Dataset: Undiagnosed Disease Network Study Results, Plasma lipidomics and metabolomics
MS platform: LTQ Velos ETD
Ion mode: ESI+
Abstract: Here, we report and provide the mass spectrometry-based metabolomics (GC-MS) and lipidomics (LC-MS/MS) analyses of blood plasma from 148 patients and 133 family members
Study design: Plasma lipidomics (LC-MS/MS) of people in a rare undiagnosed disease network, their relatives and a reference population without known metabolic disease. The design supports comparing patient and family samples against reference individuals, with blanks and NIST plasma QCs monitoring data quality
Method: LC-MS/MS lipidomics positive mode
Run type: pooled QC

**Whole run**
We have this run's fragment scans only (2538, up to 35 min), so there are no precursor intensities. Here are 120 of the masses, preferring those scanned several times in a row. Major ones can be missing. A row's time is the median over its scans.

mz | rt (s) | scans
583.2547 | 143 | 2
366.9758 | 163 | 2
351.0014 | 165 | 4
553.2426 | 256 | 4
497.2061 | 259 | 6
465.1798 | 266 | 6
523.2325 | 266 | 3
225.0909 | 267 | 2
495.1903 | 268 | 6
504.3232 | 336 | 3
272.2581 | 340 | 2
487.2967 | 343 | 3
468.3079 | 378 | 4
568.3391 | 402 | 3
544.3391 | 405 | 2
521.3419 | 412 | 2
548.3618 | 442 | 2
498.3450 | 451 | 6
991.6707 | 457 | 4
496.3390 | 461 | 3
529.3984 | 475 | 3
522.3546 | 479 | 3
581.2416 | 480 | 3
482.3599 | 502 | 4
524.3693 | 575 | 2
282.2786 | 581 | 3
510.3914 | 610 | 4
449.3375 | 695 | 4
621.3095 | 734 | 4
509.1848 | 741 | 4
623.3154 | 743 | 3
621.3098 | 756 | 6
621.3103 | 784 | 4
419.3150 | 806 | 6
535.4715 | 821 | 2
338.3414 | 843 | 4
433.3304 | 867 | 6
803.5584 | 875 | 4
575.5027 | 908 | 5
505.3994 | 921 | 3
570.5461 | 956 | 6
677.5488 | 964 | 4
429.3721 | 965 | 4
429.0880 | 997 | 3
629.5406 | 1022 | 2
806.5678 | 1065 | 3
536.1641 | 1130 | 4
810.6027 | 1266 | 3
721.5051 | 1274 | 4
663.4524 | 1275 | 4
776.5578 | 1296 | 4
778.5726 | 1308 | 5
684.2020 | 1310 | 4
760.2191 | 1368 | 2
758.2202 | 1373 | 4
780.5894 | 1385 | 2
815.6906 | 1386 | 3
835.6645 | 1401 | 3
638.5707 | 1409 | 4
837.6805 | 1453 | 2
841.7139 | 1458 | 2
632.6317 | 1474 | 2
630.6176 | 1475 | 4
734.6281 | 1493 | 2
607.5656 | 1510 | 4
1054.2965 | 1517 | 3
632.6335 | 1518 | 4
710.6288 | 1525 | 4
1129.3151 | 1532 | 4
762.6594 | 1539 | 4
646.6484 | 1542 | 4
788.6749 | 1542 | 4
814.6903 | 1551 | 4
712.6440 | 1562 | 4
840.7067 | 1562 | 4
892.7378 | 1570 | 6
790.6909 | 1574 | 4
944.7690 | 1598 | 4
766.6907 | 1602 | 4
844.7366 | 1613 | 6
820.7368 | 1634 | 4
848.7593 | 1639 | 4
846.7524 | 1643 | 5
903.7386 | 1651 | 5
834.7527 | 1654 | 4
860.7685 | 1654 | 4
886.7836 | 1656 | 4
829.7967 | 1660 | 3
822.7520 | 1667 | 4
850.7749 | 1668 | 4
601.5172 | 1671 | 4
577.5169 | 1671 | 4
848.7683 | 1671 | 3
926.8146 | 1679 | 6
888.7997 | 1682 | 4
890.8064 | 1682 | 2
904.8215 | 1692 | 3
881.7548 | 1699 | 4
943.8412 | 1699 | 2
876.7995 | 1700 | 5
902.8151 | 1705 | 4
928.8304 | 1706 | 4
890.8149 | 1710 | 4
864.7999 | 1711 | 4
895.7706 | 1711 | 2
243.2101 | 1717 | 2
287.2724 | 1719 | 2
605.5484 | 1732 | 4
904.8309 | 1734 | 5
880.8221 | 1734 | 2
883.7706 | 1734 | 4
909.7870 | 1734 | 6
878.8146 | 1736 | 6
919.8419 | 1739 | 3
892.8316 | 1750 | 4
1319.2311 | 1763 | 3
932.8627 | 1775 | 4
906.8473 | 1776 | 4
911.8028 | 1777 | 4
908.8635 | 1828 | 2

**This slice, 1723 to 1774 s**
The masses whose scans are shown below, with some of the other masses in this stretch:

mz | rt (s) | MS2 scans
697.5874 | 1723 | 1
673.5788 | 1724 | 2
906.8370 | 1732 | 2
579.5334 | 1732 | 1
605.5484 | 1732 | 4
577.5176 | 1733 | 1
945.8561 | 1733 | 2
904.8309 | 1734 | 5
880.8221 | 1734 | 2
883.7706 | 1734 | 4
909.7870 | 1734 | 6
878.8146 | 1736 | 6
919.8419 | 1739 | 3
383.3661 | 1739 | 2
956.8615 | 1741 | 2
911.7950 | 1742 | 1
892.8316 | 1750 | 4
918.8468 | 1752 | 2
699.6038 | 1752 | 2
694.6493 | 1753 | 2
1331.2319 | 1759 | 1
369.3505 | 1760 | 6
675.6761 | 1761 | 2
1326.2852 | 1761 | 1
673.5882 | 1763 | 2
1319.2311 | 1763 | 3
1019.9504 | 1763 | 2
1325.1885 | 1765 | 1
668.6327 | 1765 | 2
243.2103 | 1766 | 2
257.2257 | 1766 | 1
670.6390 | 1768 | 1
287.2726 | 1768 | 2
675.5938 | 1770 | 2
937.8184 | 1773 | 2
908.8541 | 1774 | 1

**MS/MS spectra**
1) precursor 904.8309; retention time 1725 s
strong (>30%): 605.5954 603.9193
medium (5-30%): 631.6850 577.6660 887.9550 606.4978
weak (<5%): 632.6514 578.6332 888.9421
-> Tentative composition C57H110NO6+.

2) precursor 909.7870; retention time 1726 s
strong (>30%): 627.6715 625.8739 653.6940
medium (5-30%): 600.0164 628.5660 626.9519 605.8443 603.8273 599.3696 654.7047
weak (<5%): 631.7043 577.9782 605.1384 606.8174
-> Composition C57H106NaO6+; not identified further. A better scan would help confirm this.

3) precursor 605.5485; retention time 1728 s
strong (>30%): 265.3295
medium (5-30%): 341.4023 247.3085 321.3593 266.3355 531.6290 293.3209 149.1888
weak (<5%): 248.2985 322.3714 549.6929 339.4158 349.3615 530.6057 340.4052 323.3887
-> Composition C39H73O4+; not identified further. A better scan would help confirm this.

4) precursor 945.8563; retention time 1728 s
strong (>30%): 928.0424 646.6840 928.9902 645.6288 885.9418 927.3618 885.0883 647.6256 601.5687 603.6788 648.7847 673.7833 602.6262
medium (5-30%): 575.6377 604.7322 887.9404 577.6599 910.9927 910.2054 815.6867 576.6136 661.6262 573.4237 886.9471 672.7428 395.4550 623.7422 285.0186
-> Tentative composition C59H113N2O6+. Another ion of the same compound would help confirm this.

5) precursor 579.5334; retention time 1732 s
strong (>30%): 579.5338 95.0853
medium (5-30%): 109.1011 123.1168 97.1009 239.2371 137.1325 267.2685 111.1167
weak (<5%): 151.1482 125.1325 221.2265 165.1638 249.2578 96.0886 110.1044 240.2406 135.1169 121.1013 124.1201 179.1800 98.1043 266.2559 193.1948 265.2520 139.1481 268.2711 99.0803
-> Composition C37H71O4+; not identified further. Estimated probability 1.00. Class: Glycerolipids.
Annotated peaks: m/z 95.0853 C7H11+; m/z 97.1009 C7H13+; m/z 109.1011 C8H13+; m/z 111.1167 C8H15+; m/z 123.1168 C9H15+; m/z 125.1325 C9H17+; m/z 137.1325 C10H17+; m/z 151.1482 C11H19+; m/z 165.1638 C12H21+; m/z 221.2265 C16H29+; m/z 239.2371 C16H31O+; m/z 249.2578 C18H33+; m/z 267.2685 C18H35O+; m/z 579.5338 precursor

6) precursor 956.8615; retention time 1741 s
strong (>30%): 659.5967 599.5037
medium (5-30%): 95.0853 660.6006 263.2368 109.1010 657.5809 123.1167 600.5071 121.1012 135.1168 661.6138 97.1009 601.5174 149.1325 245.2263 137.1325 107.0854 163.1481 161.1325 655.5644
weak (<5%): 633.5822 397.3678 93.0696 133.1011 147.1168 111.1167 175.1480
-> Lipid: TG 58:4 (C61H110O6, [M+NH4]+).
Annotated peaks: m/z 93.0696 C7H9+; m/z 95.0853 C7H11+; m/z 97.1009 C7H13+; m/z 107.0854 C8H11+; m/z 109.1010 C8H13+; m/z 111.1167 C8H15+; m/z 121.1012 C9H13+; m/z 123.1167 C9H15+; m/z 133.1011 C10H13+; m/z 135.1168 C10H15+; m/z 137.1325 C10H17+; m/z 147.1168 C11H15+; m/z 149.1325 C11H17+; m/z 161.1325 C12H17+; m/z 163.1481 C12H19+; m/z 175.1480 C13H19+; m/z 245.2263 C18H29+; m/z 263.2368 C18H31O+; m/z 397.3678 C25H49O3+; m/z 599.5037 C39H67O4+; m/z 601.5174 C39H69O4+; m/z 633.5822 C41H77O4+; m/z 655.5644 C43H75O4+; m/z 657.5809 C43H77O4+; m/z 659.5967 C43H79O4+; m/z 661.6138 C43H81O4+

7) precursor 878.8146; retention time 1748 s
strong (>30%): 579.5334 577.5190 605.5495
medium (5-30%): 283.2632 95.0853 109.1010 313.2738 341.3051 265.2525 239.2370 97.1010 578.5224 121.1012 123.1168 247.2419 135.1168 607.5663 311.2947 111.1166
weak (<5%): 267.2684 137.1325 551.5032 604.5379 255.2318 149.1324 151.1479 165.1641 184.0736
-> Level 3: TG 52:1 | C55H104O6 | [M+NH4]+.
Annotated peaks: m/z 95.0853 C7H11+; m/z 97.1010 C7H13+; m/z 109.1010 C8H13+; m/z 111.1166 C8H15+; m/z 121.1012 C9H13+; m/z 123.1168 C9H15+; m/z 135.1168 C10H15+; m/z 137.1325 C10H17+; m/z 239.2370 C16H31O+; m/z 247.2419 C18H31+; m/z 255.2318 C16H31O2+; m/z 265.2525 C18H33O+; m/z 267.2684 C18H35O+; m/z 283.2632 C18H35O2+; m/z 311.2947 C20H39O2+; m/z 313.2738 C19H37O3+; m/z 341.3051 C21H41O3+; m/z 551.5032 C35H67O4+; m/z 577.5190 C37H69O4+; m/z 579.5334 C37H71O4+; m/z 605.5495 C39H73O4+; m/z 607.5663 C39H75O4+

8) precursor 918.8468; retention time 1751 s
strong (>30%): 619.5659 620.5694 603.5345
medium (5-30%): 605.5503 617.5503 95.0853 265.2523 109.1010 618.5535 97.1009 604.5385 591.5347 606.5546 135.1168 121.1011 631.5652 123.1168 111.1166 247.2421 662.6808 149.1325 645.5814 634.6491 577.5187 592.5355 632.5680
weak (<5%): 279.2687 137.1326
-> Level 3: TG 55:2 | C58H108O6 | [M+NH4]+.
Annotated peaks: m/z 95.0853 C7H11+; m/z 97.1009 C7H13+; m/z 109.1010 C8H13+; m/z 111.1166 C8H15+; m/z 121.1011 C9H13+; m/z 123.1168 C9H15+; m/z 135.1168 C10H15+; m/z 137.1326 C10H17+; m/z 149.1325 C11H17+; m/z 247.2421 C18H31+; m/z 265.2523 C18H33O+; m/z 279.2687 C19H35O+; m/z 577.5187 C37H69O4+; m/z 591.5347 C38H71O4+; m/z 603.5345 C39H71O4+; m/z 605.5503 C39H73O4+; m/z 617.5503 C40H73O4+; m/z 619.5659 C40H75O4+; m/z 631.5652 C41H75O4+; m/z 634.6491 C42H84NO2+; m/z 645.5814 C42H77O4+; m/z 662.6808 C44H88NO2+

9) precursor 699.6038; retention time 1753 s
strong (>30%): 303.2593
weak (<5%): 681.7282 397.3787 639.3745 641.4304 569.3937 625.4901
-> Composition C47H80NaO2+; not identified further. A better scan would help confirm this.

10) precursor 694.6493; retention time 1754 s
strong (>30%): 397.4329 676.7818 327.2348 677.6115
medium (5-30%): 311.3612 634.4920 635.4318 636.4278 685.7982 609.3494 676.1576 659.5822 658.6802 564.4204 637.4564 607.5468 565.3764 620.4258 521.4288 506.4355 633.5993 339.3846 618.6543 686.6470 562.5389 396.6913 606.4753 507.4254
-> Tentative composition C47H84NO2+.

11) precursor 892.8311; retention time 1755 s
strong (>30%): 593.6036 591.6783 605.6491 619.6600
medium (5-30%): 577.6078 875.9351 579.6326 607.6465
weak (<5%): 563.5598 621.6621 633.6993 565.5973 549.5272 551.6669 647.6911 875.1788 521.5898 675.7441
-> Tentative composition C56H110NO6+. A better scan would help confirm this. Estimated probability 0.78.
Annotated peaks: m/z 591.6783 C42H87+

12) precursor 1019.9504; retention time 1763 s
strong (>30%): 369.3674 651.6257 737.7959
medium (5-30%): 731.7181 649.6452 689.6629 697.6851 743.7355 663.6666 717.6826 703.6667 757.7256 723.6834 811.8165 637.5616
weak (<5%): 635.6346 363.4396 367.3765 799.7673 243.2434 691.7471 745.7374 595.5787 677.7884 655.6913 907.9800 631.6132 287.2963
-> Tentative composition C72H123O2+. A better scan would help confirm this. Some main peaks are unassigned, so the spectrum may be mixed.

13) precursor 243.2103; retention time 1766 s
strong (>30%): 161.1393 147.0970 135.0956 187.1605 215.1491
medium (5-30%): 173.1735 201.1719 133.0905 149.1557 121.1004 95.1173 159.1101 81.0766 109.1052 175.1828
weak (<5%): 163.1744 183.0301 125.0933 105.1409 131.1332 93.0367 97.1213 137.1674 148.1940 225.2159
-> Composition C18H27+; not identified further. A better scan would help confirm this. Some main peaks are unassigned, so the spectrum may be mixed.

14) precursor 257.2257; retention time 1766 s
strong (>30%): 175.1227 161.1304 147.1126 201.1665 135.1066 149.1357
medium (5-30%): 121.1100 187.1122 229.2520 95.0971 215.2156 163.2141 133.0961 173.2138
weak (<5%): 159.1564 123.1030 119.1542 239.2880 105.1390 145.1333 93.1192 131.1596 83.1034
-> Composition C19H29+; not identified further. A better scan would help confirm this. Some main peaks are unassigned, so the spectrum may be mixed.

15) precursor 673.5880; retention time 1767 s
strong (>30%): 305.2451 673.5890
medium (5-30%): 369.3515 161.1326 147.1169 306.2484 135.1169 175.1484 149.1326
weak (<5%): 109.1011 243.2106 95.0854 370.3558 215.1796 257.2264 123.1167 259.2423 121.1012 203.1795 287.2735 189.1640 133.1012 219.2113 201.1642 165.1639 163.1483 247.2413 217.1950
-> C45H78NaO2+; most likely C45H78O2 as [M+Na]+. No structure assigned. Estimated probability 0.97. Class: Steroids and steroid derivatives.
Annotated peaks: m/z 109.1011 C8H13+; m/z 135.1169 C10H15+; m/z 147.1169 C11H15+; m/z 149.1326 C11H17+; m/z 161.1326 C12H17+; m/z 175.1484 C13H19+; m/z 243.2106 C18H27+; m/z 305.2451 C18H34NaO2+; m/z 369.3515 C27H45+; m/z 673.5890 precursor

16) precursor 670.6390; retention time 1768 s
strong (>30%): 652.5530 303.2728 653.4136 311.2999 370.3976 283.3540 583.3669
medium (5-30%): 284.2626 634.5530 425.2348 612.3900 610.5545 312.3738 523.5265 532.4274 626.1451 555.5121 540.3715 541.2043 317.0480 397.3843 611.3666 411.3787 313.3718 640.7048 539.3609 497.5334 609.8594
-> Tentative composition C45H82NO2+. The selected precursor is its M+2 isotope peak.

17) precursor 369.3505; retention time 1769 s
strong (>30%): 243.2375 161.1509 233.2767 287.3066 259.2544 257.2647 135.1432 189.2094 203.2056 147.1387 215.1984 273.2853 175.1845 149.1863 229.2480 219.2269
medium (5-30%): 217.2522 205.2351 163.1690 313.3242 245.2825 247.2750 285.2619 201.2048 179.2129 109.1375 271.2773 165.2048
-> Tentative composition C27H45+. A better scan would help confirm this. Some main peaks are unassigned, so the spectrum may be mixed.

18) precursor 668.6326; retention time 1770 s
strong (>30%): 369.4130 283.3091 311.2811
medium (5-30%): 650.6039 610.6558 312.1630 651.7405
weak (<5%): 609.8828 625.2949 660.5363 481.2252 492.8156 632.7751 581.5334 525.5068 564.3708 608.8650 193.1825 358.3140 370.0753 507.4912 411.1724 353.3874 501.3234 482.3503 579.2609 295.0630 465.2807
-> Elutes with scan 15, and the two masses fit one molecule, C45H78O2, as [M+Na]+ there and [M+NH4]+ here. The ion is then C45H82NO2+.

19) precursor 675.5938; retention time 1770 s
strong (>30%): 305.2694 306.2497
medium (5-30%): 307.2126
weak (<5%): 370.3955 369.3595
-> Tentative composition C45H78NaO2+. The selected precursor is its M+2 isotope peak.

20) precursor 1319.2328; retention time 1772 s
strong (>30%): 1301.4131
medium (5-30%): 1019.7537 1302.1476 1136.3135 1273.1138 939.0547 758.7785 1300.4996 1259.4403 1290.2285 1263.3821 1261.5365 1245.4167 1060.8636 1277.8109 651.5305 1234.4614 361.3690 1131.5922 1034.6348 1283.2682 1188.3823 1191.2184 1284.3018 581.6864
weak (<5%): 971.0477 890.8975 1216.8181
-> Tentative composition C90H160NO4+. Another ion of the same compound would help confirm this.

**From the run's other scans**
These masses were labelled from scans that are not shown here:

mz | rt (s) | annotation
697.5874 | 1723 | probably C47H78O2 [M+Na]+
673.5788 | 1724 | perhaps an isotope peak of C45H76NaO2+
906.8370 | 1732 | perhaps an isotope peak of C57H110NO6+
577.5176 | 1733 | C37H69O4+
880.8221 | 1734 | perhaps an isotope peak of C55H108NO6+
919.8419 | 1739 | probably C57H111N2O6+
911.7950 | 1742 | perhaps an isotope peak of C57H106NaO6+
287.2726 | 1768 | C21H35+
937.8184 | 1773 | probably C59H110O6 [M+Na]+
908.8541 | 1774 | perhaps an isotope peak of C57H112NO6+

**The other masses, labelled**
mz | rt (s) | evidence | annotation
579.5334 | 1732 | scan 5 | C37H71O4+
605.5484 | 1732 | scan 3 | probably C39H73O4+
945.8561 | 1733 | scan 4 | tentatively C59H113N2O6+
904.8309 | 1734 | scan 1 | tentatively C57H110NO6+
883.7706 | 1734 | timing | probably [M+Na]+ of the molecule that gives 878.8146 (TG 52:1)
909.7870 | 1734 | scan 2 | probably C57H106NaO6+
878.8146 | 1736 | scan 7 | TG 52:1, C55H104O6 [M+NH4]+
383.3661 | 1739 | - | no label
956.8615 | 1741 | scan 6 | TG 58:4, C61H110O6 [M+NH4]+
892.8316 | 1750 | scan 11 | tentatively C56H110NO6+
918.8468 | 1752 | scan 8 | TG 55:2, C58H108O6 [M+NH4]+
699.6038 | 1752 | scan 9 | probably C47H80NaO2+
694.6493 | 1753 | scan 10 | tentatively C47H84NO2+
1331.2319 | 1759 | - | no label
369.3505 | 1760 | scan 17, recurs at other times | tentatively C27H45+ (the spectrum may be mixed) (perhaps background, or a peak's tail)
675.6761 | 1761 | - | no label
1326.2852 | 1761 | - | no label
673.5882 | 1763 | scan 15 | probably C45H78O2 [M+Na]+
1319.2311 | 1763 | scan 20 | tentatively C90H160NO4+
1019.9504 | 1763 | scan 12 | tentatively C72H123O2+ (the spectrum may be mixed)
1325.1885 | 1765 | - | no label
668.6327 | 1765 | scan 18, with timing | probably [M+NH4]+ of the molecule that gives 673.5882 (C45H78O2)
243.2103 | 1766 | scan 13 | probably C18H27+ (the spectrum may be mixed)
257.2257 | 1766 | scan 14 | probably C19H29+ (the spectrum may be mixed)
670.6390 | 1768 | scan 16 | perhaps an isotope peak of C45H82NO2+
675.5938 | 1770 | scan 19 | perhaps an isotope peak of C45H78NaO2+

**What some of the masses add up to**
- At 1736 s, 2 masses probably come from one molecule, TG 52:1 (C55H104O6): 878.8146 [M+NH4]+ and 883.7706 [M+Na]+.
- At 1763 s, 2 masses probably come from one molecule, C45H78O2: 673.5882 [M+Na]+ and 668.6327 [M+NH4]+.